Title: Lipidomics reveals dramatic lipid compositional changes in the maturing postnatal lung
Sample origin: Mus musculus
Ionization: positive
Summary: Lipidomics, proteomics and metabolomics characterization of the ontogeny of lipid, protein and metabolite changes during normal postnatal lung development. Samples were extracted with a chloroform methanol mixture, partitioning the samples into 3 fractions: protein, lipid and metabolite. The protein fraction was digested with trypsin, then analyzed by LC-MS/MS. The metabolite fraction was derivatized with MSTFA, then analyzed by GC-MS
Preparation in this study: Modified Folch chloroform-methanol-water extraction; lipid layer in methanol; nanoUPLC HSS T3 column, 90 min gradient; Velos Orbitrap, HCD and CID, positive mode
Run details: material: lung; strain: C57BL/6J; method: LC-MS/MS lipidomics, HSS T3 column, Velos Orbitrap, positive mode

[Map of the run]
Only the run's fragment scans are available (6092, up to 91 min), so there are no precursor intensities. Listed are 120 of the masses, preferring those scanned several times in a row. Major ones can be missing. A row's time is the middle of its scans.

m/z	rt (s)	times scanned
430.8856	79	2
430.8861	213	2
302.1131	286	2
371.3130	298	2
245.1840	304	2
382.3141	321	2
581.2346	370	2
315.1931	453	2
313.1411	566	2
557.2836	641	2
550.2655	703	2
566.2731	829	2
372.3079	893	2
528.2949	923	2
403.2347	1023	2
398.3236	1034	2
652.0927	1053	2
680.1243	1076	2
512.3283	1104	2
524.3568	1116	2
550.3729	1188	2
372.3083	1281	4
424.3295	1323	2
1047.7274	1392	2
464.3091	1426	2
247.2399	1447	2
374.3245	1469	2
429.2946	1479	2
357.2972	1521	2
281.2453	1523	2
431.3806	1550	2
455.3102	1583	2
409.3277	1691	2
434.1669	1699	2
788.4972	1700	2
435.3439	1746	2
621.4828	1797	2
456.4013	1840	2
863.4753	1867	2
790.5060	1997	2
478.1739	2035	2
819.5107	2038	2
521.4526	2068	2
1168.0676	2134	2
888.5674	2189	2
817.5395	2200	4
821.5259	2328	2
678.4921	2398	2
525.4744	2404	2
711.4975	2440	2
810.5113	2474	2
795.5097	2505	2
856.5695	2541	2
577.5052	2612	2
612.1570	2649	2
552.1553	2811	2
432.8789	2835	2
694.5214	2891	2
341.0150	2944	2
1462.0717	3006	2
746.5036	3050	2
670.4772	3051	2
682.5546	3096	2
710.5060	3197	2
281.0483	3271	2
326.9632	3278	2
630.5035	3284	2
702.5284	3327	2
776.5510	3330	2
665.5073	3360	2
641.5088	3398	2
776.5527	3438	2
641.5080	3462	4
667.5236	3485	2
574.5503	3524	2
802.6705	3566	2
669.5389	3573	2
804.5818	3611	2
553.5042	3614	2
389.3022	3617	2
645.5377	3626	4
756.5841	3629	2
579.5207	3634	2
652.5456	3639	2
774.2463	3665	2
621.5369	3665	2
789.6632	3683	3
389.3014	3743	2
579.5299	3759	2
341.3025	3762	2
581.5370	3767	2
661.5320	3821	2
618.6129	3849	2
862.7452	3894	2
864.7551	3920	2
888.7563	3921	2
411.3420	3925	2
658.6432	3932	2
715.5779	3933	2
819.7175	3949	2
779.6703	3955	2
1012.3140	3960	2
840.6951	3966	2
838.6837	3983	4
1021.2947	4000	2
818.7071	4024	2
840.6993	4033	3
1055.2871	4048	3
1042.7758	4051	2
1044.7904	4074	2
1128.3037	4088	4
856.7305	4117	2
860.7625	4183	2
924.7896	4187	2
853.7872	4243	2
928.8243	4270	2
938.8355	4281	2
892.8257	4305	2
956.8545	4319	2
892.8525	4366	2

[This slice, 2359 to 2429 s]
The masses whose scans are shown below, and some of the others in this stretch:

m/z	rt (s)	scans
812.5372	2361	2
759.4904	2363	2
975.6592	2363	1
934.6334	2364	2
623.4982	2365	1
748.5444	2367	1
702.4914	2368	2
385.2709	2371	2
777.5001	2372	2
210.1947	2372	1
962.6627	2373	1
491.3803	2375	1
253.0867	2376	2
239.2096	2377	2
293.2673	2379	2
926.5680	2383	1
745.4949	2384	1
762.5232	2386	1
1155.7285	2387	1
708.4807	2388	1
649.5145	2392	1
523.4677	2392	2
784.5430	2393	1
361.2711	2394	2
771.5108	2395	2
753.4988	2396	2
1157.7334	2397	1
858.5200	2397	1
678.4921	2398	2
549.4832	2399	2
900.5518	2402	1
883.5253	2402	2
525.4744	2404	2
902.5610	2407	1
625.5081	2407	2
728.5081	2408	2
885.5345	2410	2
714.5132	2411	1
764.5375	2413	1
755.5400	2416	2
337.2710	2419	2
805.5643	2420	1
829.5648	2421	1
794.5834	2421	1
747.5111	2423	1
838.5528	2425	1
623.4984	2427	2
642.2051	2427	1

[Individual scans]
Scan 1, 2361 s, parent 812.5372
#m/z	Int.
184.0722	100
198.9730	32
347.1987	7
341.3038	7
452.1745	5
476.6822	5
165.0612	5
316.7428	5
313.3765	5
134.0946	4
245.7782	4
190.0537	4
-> C44H79NO10P+; most likely C44H78NO10P as [M+H]+. No structure assigned. Class: Glycerophospholipids.
Peak assignments: 347.1987 C24H27O2+; 341.3038 C21H41O3+; 184.0722 C5H15NO4P+

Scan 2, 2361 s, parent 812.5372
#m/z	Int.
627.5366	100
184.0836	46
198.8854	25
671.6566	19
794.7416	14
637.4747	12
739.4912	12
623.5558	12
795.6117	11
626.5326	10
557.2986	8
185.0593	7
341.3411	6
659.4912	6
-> Ion formula probably C44H79NO10P+.

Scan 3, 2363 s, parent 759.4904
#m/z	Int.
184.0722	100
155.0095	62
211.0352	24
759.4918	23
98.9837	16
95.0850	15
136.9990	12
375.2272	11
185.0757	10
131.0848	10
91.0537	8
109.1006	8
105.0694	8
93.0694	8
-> Small ions: 131.0848 C10H11+, 109.1006 C8H13+, 105.0694 C8H9+, 95.0850 C7H11+, 93.0694 C7H9+, 91.0537 C7H7+.

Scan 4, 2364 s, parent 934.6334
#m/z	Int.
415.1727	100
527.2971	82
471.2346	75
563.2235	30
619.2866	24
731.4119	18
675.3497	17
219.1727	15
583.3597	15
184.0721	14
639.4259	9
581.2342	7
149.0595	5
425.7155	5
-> Tentatively CC(C)(C)c1cc(CCC(=O)OCC(CO)(COC(=O)CCc2cc(C(C)(C)C)c(O)c(C(C)(C)C)c2)COC(=O)CCc2cc(C(C)(C)C)c(O)c(C(C)(C)C)c2)cc(C(C)(C)C)c1O (C56H84O10, [M+NH4]+).
Peak assignments: 583.3597 C35H51O7+; 581.2342 C32H37O10+; 527.2971 C31H43O7+; 471.2346 C27H35O7+; 415.1727 C23H27O7+; 219.1727 C15H23O+; 149.0595 C9H9O2+
Candidates for C56H84O10 [M+NH4]+, with the chance of each: CC(C)(C)c1cc(CCC(=O)OCC(CO)(COC(=O)CCc2cc(C(C)(C)C)c(O)c(C(C)(C)C)c2)COC(=O)CCc2cc(C(C)(C)C)c(O)c(C(C)(C)C)c2)cc(C(C)(C)C)c1O 68%; something else 32%

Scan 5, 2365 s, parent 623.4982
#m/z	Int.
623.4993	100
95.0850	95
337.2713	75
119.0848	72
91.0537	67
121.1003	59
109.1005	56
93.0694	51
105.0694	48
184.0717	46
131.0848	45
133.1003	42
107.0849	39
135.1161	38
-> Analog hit: DG 36:6 | [M+H-H2O]+ | delta +28.0313 | +C2H4. Ion formula C41H67O4+. The link is tentative.
Peak assignments: 623.4993 C41H67O4+ (precursor); 135.1161 C10H15+; 133.1003 C10H13+; 131.0848 C10H11+; 121.1003 C9H13+; 119.0848 C9H11+; 109.1005 C8H13+; 107.0849 C8H11+; 105.0694 C8H9+; 95.0850 C7H11+; 93.0694 C7H9+; 91.0537 C7H7+

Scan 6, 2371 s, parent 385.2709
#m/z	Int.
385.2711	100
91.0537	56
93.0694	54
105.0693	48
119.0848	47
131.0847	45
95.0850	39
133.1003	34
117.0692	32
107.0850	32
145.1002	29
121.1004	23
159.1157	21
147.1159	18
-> Composition C25H37O3+; not identified further.
Peak assignments: 385.2711 C25H37O3+ (precursor); 159.1157 C12H15+; 147.1159 C11H15+; 145.1002 C11H13+; 133.1003 C10H13+; 131.0847 C10H11+; 121.1004 C9H13+; 119.0848 C9H11+; 117.0692 C9H9+; 107.0850 C8H11+; 105.0693 C8H9+; 95.0850 C7H11+; 93.0694 C7H9+; 91.0537 C7H7+

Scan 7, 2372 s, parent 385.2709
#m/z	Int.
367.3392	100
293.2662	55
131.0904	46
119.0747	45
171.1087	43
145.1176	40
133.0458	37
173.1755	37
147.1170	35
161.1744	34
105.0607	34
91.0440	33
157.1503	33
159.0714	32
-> Composition C25H37O3+; not identified further. A better scan would help confirm this. Some main peaks are unassigned, so the spectrum may be mixed.

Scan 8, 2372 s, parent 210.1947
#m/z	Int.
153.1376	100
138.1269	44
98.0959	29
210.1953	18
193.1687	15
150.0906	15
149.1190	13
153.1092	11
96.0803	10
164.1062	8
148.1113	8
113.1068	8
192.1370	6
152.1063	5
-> C12H24N3+; most likely C12H23N3 as [M+H]+. No structure assigned.
Peak assignments: 210.1953 C12H24N3+ (precursor); 193.1687 C12H21N2+ (loss of NH3); 153.1376 C9H17N2+ (loss of C3H7N); 149.1190 C10H15N+•; 138.1269 C9H16N+ (loss of C3H8N2); 113.1068 C6H13N2+ (loss of C6H11N); 98.0959 C6H12N+ (loss of C6H12N2); 96.0803 C6H10N+ (loss of C6H14N2)

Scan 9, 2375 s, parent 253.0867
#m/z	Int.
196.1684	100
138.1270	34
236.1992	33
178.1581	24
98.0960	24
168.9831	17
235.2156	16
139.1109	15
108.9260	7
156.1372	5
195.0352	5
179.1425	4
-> Small ions: 139.1109 C9H15O+, 98.0960 C6H12N+.

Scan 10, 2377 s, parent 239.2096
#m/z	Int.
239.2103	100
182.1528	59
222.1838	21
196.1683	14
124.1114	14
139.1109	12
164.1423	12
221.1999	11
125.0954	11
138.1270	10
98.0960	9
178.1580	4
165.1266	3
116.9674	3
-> C14H27N2O+; most likely C14H26N2O as [M+H]+. No structure assigned.
Peak assignments: 239.2103 C14H27N2O+ (precursor); 222.1838 C14H24NO+ (loss of NH3); 221.1999 C14H25N2+ (loss of H2O); 196.1683 C12H22NO+ (loss of C2H5N); 182.1528 C11H20NO+ (loss of C3H7N); 178.1580 C12H20N+ (loss of C2H7NO); 165.1266 C11H17O+ (loss of C3H10N2); 164.1423 C11H18N+ (loss of C3H9NO); 139.1109 C9H15O+ (loss of C5H12N2); 138.1270 C9H16N+ (loss of C5H11NO); 125.0954 C8H13O+ (loss of C6H14N2); 124.1114 C8H14N+ (loss of C6H13NO); 98.0960 C6H12N+ (loss of C8H15NO)

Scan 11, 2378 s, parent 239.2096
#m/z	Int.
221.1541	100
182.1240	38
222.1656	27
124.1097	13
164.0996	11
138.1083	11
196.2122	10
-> Composition C14H27N2O+; not identified further. A better scan would help confirm this. Some main peaks are unassigned, so the spectrum may be mixed.

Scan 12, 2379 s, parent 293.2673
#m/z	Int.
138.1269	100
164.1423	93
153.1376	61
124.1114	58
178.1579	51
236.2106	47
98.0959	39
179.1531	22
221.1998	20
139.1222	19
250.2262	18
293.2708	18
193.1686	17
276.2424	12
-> C17H33N4+; most likely C17H32N4 as [M+H]+. No structure assigned.
Peak assignments: 293.2708 C17H33N4+ (precursor); 276.2424 C17H30N3+ (loss of NH3); 250.2262 C15H28N3+ (loss of C2H5N); 236.2106 C14H26N3+ (loss of C3H7N); 221.1998 C14H25N2+ (loss of C3H8N2); 193.1686 C12H21N2+ (loss of C5H12N2); 179.1531 C11H19N2+ (loss of C6H14N2); 178.1579 C12H20N+ (loss of C5H13N3); 164.1423 C11H18N+ (loss of C6H15N3); 153.1376 C9H17N2+ (loss of C8H16N2); 139.1222 C8H15N2+ (loss of C9H18N2); 138.1269 C9H16N+ (loss of C8H17N3); 124.1114 C8H14N+ (loss of C9H19N3); 98.0959 C6H12N+ (loss of C11H21N3)

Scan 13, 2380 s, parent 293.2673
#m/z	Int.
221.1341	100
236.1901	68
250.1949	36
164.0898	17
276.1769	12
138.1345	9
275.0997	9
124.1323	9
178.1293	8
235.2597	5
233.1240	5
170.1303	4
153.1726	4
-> Composition C17H33N4+; not identified further. A better scan would help confirm this. Some main peaks are unassigned, so the spectrum may be mixed.

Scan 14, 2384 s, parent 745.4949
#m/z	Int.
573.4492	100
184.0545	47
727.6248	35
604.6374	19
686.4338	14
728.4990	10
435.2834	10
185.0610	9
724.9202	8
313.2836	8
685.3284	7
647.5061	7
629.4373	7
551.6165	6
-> Ion formula probably C40H74O10P+. A better scan would help confirm this.

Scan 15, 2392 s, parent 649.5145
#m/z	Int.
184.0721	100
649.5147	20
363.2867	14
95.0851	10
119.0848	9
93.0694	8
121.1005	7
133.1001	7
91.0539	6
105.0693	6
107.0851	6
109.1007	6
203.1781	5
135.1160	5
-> Ranked ion formulas (unconfirmed): C43H69O4+, score 0.68. The first would be C43H68O4 as [M+H]+. Under C43H69O4+: assigned ions: 363.2867 C23H39O3+, 203.1781 C15H23+, 135.1160 C10H15+, 133.1001 C10H13+, 121.1005 C9H13+, 119.0848 C9H11+, 109.1007 C8H13+, 107.0851 C8H11+, 105.0693 C8H9+, 95.0851 C7H11+, 93.0694 C7H9+, 91.0539 C7H7+.

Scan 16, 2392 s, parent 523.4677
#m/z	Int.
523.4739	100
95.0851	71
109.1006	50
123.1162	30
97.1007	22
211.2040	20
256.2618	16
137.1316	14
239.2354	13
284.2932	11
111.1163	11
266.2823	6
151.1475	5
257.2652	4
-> Ranked ion formulas (unconfirmed): C33H63O4+, score 0.80. The first would be C33H62O4 as [M+H]+. Under C33H63O4+: assigned product ions: 239.2354 C16H31O+, 211.2040 C14H27O+, 151.1475 C11H19+, 137.1316 C10H17+, 123.1162 C9H15+, 111.1163 C8H15+, 109.1006 C8H13+, 97.1007 C7H13+, 95.0851 C7H11+.

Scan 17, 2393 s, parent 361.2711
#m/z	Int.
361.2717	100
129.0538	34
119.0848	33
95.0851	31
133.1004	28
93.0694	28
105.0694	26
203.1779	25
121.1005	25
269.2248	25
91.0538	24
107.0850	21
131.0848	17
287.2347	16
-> Composition C23H37O3+; not identified further.
Peak assignments: 361.2717 C23H37O3+ (precursor); 287.2347 C20H31O+ (loss of C3H6O2); 269.2248 C20H29+ (loss of C3H8O3); 203.1779 C15H23+ (loss of C8H14O3); 133.1004 C10H13+; 131.0848 C10H11+; 129.0538 C6H9O3+; 121.1005 C9H13+; 119.0848 C9H11+; 107.0850 C8H11+; 105.0694 C8H9+; 95.0851 C7H11+; 93.0694 C7H9+; 91.0538 C7H7+

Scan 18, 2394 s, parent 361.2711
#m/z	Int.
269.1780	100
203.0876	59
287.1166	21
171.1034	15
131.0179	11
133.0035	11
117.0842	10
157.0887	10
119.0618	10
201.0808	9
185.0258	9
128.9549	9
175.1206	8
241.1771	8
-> Ion formula probably C23H37O3+. A better scan would help confirm this. Some main peaks are unassigned, so the spectrum may be mixed.

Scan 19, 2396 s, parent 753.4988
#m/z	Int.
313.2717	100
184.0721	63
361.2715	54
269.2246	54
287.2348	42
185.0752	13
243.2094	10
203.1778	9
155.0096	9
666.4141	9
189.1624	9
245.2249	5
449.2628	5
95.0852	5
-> Ranked ion formulas (unconfirmed): C44H69N2O8+, score 0.14. Small ions: 95.0852 C7H11+.

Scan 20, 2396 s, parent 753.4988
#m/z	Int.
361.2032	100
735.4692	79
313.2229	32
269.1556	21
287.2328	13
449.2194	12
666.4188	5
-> Ion formula probably C42H74O9P+. This ion alone may not settle the call.

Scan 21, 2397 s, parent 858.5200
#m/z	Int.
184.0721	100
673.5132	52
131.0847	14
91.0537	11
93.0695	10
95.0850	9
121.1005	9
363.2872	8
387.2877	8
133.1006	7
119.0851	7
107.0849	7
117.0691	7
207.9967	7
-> phosphatidylserine; PS 42:9; C48H76NO10P; [M+H]+.
Peak assignments: 387.2877 C25H39O3+; 363.2872 C23H39O3+; 133.1006 C10H13+; 131.0847 C10H11+; 121.1005 C9H13+; 119.0851 C9H11+; 117.0691 C9H9+; 107.0849 C8H11+; 95.0850 C7H11+; 93.0695 C7H9+; 91.0537 C7H7+

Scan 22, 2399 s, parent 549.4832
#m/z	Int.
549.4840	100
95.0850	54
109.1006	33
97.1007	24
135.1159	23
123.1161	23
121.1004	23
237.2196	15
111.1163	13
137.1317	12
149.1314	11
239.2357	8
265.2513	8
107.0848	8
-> Composition C35H65O4+; not identified further. Class: Glycerolipids.
Peak assignments: 549.4840 C35H65O4+ (precursor); 265.2513 C18H33O+; 239.2357 C16H31O+; 237.2196 C16H29O+; 149.1314 C11H17+; 137.1317 C10H17+; 135.1159 C10H15+; 123.1161 C9H15+; 121.1004 C9H13+; 111.1163 C8H15+; 109.1006 C8H13+; 107.0848 C8H11+; 97.1007 C7H13+; 95.0850 C7H11+

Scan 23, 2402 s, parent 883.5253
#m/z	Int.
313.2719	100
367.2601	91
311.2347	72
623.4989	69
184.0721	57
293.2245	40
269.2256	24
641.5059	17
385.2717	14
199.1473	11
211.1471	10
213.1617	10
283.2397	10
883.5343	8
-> Not annotated.

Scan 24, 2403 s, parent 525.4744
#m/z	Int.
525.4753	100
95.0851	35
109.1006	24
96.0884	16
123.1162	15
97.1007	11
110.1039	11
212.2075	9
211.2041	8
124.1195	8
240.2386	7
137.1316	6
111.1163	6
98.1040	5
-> Small ions: 137.1316 C10H17+, 123.1162 C9H15+, 111.1163 C8H15+, 109.1006 C8H13+, 97.1007 C7H13+, 95.0851 C7H11+.

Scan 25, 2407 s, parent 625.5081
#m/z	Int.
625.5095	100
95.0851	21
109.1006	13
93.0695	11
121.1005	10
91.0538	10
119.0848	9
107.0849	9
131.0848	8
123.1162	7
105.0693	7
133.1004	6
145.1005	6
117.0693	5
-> Ranked ion formulas (unconfirmed): C36H69N2O6+, score 0.13. Small ions: 145.1005 C11H13+, 133.1004 C10H13+, 131.0848 C10H11+, 123.1162 C9H15+, 121.1005 C9H13+, 119.0848 C9H11+, 117.0693 C9H9+, 109.1006 C8H13+, 107.0849 C8H11+, 105.0693 C8H9+, 95.0851 C7H11+, 93.0695 C7H9+, 91.0538 C7H7+.

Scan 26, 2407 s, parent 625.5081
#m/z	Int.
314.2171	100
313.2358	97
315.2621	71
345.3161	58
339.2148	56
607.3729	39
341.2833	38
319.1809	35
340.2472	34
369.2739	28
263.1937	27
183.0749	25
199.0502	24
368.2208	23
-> Unknown.

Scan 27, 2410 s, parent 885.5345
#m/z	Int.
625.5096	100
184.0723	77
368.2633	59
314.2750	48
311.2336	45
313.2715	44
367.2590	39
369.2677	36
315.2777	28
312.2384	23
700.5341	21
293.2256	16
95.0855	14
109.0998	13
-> Small ions: 109.0998 C8H13+, 95.0855 C7H11+.

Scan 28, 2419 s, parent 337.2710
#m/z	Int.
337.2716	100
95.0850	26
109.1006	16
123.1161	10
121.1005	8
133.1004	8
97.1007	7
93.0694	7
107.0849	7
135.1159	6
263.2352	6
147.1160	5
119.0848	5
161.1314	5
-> Probably MG 18:2, C21H38O4, as [M+H-H2O]+.
Peak assignments: 337.2716 C21H37O3+ (precursor); 263.2352 C18H31O+ (loss of C3H6O2); 161.1314 C12H17+ (loss of C9H20O3); 147.1160 C11H15+ (loss of C10H22O3); 135.1159 C10H15+; 133.1004 C10H13+; 123.1161 C9H15+; 121.1005 C9H13+; 119.0848 C9H11+; 109.1006 C8H13+; 107.0849 C8H11+; 97.1007 C7H13+; 95.0850 C7H11+; 93.0694 C7H9+

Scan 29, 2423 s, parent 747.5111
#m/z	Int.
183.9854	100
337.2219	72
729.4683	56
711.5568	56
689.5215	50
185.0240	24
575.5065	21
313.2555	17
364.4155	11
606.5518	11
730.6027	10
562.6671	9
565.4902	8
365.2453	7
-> Ion formula probably C40H76O10P+. This ion alone may not settle the call.

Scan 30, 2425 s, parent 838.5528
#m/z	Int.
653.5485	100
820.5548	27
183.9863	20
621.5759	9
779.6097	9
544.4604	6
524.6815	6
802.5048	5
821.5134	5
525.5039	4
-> phosphatidylserine; PS 40:5; C46H80NO10P; [M+H]+.
Peak assignments: 653.5485 C43H73O4+ (loss of C3H8NO6P); 621.5759 C40H77O4+

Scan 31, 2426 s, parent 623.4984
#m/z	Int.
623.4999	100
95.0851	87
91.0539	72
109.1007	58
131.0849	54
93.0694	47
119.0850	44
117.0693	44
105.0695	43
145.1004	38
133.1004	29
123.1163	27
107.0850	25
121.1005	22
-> C41H67O4+; most likely C41H68O5 as [M+H-H2O]+. No structure assigned. Class: Glycerolipids.
Peak assignments: 623.4999 C41H67O4+ (precursor); 145.1004 C11H13+; 133.1004 C10H13+; 131.0849 C10H11+; 123.1163 C9H15+; 121.1005 C9H13+; 119.0850 C9H11+; 117.0693 C9H9+; 109.1007 C8H13+; 107.0850 C8H11+; 105.0695 C8H9+; 95.0851 C7H11+; 93.0694 C7H9+; 91.0539 C7H7+

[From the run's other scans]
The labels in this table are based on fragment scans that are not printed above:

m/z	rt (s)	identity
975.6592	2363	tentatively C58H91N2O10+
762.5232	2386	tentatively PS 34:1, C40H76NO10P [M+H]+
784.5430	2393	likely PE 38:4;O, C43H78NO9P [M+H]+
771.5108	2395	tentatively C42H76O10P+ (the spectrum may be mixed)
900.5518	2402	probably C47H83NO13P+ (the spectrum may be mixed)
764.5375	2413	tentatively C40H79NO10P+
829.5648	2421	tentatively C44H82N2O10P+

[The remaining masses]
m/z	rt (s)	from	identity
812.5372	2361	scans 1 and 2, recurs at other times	probably C44H78NO10P [M+H]+ (perhaps background, or a peak's tail)
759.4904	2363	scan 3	unlabelled
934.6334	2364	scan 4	tentatively CC(C)(C)c1cc(CCC(=O)OCC(CO)(COC(=O)CCc2cc(C(C)(C)C)c(O)c(C(C)(C)C)c2)COC(=O)CCc2cc(C(C)(C)C)c(O)c(C(C)(C)C)c2)cc(C(C)(C)C)c1O, C56H84O10 [M+NH4]+, usually a lab contaminant
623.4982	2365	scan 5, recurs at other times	C41H67O4+ (perhaps background, or a peak's tail)
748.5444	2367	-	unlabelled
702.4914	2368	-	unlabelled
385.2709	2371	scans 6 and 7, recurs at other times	C25H37O3+ (perhaps background, or a peak's tail)
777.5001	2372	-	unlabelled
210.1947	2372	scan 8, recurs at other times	probably C12H23N3 [M+H]+ (perhaps background, or a peak's tail)
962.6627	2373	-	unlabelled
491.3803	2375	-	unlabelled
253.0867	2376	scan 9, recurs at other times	unlabelled (perhaps background, or a peak's tail)
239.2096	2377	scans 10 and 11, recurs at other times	probably C14H26N2O [M+H]+ (perhaps background, or a peak's tail)
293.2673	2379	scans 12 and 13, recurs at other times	probably C17H32N4 [M+H]+ (perhaps background, or a peak's tail)
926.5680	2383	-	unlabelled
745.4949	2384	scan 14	tentatively C40H74O10P+
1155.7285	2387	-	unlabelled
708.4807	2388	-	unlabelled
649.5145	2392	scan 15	unlabelled
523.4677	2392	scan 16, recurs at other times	unlabelled (perhaps background, or a peak's tail)
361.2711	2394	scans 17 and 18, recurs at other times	C23H37O3+ (perhaps background, or a peak's tail)
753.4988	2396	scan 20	tentatively C42H74O9P+
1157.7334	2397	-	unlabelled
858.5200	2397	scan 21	PS 42:9, C48H76NO10P [M+H]+
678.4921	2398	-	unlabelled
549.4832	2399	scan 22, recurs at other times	C35H65O4+ (perhaps background, or a peak's tail)
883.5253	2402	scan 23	unlabelled
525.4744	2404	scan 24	unlabelled
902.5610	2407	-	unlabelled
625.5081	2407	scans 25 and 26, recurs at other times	unlabelled (perhaps background, or a peak's tail)
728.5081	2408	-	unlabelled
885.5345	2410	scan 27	unlabelled
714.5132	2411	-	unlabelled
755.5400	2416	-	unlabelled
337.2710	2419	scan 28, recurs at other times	likely MG 18:2, C21H38O4 [M+H-H2O]+ (perhaps background, or a peak's tail)
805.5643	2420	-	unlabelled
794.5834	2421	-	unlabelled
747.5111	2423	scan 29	tentatively C40H76O10P+
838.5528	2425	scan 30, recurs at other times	PS 40:5, C46H80NO10P [M+H]+ (perhaps background, or a peak's tail)
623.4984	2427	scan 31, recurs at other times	probably C41H68O5 [M+H-H2O]+ (perhaps background, or a peak's tail)
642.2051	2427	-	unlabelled